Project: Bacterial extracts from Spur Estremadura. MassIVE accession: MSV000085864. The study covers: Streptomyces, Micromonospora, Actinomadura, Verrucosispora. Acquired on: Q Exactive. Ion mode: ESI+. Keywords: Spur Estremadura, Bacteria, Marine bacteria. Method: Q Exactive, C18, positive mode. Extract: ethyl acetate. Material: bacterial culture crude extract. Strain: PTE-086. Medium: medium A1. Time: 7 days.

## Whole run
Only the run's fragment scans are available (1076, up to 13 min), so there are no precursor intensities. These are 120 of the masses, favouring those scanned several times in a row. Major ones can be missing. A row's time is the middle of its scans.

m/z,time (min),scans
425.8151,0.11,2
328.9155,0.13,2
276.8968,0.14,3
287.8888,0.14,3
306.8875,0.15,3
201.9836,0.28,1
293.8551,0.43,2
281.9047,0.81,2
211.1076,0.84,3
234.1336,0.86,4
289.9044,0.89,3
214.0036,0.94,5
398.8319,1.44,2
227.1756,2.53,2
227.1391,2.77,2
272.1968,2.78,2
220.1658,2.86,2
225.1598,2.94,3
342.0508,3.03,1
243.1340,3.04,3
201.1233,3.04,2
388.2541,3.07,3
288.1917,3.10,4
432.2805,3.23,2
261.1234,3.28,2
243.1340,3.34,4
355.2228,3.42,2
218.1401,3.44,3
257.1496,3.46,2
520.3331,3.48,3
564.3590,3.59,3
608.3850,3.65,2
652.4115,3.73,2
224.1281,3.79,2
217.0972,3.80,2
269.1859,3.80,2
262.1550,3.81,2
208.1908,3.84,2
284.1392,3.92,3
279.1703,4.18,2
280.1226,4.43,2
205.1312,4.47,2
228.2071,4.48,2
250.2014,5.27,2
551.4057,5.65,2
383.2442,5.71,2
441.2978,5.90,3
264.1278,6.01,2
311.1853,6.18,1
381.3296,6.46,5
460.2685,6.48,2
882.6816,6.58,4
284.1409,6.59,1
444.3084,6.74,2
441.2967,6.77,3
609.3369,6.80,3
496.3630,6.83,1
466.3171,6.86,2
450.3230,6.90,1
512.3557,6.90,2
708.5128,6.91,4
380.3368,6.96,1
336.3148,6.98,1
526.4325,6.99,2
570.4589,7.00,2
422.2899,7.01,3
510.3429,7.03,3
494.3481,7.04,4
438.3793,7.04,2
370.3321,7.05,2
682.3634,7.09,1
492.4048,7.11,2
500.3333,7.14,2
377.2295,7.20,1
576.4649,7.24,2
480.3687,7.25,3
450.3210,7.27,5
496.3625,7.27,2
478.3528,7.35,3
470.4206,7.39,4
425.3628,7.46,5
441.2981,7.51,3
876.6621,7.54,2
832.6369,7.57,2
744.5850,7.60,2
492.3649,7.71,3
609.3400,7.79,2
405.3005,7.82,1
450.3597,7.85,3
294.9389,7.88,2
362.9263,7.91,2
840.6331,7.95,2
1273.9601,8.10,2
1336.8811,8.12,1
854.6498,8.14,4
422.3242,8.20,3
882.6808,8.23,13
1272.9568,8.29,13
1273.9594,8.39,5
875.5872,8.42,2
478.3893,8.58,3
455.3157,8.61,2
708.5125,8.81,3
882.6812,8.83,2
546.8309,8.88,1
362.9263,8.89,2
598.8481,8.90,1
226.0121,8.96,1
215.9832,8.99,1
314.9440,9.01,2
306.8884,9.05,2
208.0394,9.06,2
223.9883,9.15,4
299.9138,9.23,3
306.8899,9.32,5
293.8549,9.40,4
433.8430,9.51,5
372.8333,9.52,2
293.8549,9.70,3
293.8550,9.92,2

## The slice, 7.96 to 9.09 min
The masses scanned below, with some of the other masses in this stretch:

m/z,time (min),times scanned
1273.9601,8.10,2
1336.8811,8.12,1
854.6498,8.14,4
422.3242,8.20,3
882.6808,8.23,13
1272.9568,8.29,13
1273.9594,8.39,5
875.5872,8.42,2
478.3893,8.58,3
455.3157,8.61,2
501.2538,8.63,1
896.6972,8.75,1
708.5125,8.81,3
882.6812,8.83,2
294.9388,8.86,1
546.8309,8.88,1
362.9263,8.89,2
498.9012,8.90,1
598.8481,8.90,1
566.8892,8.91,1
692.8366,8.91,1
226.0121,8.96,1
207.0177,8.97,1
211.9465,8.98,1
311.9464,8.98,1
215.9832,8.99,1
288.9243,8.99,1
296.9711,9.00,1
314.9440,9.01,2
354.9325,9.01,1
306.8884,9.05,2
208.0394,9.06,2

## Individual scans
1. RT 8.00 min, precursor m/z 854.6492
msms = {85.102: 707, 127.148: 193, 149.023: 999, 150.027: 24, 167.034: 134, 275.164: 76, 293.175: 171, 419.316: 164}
Tentatively Diisononyl phthalate, CC(C)CCCCCCOC(=O)c1ccccc1C(=O)OCCCCCCC(C)C or a related isomer (C26H42O4, [2M+NH4]+). Confidence 0.67. Class: Benzene and substituted derivatives. Another ion of the same compound would help confirm this.

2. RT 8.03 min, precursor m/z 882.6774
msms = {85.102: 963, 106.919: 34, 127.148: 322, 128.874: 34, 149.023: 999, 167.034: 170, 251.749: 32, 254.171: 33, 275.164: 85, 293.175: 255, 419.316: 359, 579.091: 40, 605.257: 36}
Fragments with one fitting formula: 127.148 C9H19+, 85.102 C6H13+.

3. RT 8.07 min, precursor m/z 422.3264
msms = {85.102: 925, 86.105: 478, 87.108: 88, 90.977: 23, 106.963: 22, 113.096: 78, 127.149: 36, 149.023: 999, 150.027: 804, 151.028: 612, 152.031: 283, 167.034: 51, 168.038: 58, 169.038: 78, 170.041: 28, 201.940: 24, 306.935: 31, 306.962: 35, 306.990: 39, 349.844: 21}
Fragments with one fitting formula: 113.096 C7H13O+, 85.102 C6H13+.

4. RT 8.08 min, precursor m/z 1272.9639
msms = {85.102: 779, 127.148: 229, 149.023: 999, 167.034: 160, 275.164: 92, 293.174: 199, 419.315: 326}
Fragments with one fitting formula: 127.148 C9H19+, 85.102 C6H13+.

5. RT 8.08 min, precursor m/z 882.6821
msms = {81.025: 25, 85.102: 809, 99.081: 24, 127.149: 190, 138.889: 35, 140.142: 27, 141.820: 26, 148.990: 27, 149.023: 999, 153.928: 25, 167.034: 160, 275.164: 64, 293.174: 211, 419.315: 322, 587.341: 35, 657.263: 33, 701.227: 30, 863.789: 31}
Fragments with one fitting formula: 127.149 C9H19+, 85.102 C6H13+.

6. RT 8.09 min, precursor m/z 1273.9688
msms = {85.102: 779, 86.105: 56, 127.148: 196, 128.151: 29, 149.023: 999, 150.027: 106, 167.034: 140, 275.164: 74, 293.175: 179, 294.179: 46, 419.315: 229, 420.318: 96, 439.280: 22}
C68H137O20+; most likely C34H68O10 as [2M+H]+. No structure assigned. Another ion of the same compound would help confirm this. Confidence 0.78.

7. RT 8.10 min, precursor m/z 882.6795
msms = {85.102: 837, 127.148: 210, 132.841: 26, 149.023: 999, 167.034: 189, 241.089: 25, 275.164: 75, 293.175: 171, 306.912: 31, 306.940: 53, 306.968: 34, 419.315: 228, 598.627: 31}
Fragments with one fitting formula: 127.148 C9H19+, 85.102 C6H13+.

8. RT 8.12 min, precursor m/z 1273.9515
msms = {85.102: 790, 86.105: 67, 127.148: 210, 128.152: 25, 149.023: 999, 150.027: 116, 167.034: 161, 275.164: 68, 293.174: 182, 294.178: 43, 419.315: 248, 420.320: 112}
Fragments with one fitting formula: 127.148 C9H19+, 85.102 C6H13+.

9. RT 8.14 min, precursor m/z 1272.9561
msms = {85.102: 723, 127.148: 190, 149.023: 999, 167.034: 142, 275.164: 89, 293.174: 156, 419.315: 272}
Fragments with one fitting formula: 127.148 C9H19+, 85.102 C6H13+.

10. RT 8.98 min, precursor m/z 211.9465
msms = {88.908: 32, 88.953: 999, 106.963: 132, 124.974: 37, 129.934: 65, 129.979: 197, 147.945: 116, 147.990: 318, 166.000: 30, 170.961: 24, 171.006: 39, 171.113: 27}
Likely inorganic or metal-containing ion. Confidence 0.80.

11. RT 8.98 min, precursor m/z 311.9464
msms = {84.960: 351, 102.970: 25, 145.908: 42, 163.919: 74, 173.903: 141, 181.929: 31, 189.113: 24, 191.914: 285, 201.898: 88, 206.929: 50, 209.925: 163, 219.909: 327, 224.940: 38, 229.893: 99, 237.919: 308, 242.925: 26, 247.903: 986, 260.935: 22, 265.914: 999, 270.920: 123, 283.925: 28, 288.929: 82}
Likely inorganic or metal-containing ion. Confidence 0.80.

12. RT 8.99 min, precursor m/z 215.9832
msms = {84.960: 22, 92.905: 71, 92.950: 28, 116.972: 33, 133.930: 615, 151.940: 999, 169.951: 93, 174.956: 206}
Likely inorganic or metal-containing ion. Confidence 0.80.

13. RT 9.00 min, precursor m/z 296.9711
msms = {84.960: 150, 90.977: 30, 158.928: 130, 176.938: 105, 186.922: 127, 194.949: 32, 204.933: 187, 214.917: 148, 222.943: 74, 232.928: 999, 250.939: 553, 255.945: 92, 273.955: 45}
Likely inorganic or metal-containing ion. Confidence 0.80.

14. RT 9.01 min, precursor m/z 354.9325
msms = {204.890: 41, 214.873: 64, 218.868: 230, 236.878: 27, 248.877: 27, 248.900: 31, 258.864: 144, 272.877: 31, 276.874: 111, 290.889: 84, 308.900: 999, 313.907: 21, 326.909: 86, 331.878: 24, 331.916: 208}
Likely inorganic or metal-containing ion. Confidence 0.80.

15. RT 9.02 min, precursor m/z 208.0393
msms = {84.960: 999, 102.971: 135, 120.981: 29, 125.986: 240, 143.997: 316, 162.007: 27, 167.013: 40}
Probably not a sample metabolite as such: calcium adduct ion, CaC7H10N3O2+. Confidence 0.80.

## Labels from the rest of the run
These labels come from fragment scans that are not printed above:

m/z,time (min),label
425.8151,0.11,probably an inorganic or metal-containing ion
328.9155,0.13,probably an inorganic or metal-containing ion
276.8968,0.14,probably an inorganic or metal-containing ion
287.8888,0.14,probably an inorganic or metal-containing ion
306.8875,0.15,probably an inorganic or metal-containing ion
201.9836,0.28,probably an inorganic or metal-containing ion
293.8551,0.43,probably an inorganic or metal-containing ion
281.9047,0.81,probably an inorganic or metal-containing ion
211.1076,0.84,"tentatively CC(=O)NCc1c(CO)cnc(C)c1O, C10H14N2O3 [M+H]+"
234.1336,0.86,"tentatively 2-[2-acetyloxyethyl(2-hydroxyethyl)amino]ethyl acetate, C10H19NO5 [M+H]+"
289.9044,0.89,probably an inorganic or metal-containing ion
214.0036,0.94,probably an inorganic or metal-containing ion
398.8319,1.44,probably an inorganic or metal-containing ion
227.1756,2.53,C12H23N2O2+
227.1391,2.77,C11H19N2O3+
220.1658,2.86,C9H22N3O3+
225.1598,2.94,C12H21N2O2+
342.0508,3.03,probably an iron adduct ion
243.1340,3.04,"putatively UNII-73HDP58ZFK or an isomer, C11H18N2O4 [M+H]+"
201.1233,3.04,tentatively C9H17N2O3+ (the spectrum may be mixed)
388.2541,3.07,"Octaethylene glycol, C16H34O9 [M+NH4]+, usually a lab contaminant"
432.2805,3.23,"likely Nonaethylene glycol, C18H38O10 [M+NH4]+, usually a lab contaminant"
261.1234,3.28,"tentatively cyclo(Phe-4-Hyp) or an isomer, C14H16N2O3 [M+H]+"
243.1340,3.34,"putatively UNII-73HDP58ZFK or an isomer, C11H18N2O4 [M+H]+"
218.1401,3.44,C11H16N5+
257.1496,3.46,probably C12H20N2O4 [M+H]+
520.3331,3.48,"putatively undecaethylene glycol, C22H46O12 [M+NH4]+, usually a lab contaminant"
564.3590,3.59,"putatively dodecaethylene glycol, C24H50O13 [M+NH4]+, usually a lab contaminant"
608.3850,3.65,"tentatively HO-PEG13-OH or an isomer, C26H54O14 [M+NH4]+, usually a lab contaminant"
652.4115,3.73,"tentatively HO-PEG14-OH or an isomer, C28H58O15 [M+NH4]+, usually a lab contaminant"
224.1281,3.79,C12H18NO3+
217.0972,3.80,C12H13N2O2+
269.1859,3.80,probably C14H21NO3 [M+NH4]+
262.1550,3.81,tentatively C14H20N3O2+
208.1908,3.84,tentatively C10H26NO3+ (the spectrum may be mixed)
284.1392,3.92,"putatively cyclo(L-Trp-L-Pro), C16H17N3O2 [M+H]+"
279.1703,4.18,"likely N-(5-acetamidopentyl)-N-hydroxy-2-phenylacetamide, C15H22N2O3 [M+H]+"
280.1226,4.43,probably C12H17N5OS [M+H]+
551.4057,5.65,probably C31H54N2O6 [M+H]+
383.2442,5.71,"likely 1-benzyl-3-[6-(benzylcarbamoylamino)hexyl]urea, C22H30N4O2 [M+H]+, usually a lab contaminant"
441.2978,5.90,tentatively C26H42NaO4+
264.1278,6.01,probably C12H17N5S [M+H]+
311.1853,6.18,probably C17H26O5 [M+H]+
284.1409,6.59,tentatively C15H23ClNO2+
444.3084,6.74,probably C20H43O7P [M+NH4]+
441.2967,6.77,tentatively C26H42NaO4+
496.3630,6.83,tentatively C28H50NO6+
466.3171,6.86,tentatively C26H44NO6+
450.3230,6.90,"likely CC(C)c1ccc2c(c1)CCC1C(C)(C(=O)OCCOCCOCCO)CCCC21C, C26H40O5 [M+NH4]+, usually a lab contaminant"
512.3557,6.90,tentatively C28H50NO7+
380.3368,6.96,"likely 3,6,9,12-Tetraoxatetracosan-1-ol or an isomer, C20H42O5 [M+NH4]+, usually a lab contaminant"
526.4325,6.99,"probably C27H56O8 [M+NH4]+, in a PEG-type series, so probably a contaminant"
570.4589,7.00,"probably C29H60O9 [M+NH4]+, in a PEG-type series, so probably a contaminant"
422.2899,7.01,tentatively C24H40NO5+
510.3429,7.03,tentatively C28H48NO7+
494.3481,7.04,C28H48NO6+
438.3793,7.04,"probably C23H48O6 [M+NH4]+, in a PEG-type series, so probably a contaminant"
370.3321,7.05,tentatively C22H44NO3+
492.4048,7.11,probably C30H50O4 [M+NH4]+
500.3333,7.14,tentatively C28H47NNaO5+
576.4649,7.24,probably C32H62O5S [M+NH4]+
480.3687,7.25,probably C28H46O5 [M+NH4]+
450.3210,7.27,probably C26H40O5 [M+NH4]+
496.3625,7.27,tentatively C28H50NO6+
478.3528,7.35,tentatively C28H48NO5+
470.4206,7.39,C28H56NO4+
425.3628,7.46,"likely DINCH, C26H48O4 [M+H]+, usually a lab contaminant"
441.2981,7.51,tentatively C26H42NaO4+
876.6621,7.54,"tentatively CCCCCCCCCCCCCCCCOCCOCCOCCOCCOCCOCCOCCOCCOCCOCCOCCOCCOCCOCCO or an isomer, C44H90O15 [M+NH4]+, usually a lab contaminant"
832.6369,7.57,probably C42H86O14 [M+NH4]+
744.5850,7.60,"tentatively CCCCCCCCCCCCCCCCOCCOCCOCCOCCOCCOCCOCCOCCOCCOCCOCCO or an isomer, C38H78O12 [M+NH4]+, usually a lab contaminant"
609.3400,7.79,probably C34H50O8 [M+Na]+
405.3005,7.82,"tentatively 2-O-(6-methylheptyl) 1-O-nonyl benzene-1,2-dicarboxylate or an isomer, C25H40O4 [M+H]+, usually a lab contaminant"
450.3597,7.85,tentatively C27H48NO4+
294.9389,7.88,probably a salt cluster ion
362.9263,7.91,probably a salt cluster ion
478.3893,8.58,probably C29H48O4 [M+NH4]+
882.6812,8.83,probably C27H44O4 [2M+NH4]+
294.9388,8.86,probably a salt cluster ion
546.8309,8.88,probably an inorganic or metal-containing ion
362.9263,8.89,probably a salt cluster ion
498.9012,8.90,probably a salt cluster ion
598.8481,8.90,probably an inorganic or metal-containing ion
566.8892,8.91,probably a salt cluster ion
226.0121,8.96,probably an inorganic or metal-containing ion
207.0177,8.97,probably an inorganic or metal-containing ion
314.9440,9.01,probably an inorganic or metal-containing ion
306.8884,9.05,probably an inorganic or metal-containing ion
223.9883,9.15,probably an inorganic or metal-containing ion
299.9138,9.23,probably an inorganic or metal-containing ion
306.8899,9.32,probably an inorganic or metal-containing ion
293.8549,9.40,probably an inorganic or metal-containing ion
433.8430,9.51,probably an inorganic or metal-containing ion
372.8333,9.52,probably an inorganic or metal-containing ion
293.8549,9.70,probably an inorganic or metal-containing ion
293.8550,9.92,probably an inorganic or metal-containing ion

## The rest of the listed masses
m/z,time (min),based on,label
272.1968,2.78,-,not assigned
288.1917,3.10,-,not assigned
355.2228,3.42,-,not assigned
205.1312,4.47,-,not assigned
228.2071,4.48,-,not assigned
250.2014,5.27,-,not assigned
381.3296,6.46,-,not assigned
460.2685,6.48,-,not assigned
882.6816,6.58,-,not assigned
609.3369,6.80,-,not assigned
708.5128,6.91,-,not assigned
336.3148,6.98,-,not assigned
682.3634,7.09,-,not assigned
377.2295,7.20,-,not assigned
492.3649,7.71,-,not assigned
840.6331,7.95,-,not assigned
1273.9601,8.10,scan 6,probably C34H68O10 [2M+H]+
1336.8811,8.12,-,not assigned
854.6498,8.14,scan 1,"tentatively Diisononyl phthalate or an isomer, C26H42O4 [2M+NH4]+, usually a lab contaminant"
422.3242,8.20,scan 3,not assigned
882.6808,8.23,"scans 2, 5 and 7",not assigned
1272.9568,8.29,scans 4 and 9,not assigned
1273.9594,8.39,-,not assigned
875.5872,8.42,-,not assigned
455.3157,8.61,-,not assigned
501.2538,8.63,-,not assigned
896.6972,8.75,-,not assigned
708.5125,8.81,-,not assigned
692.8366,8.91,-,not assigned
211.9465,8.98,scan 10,probably an inorganic or metal-containing ion
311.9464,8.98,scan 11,probably an inorganic or metal-containing ion
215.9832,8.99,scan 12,probably an inorganic or metal-containing ion
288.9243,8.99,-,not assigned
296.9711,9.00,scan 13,probably an inorganic or metal-containing ion
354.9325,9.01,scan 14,probably an inorganic or metal-containing ion
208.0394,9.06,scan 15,probably a calcium adduct ion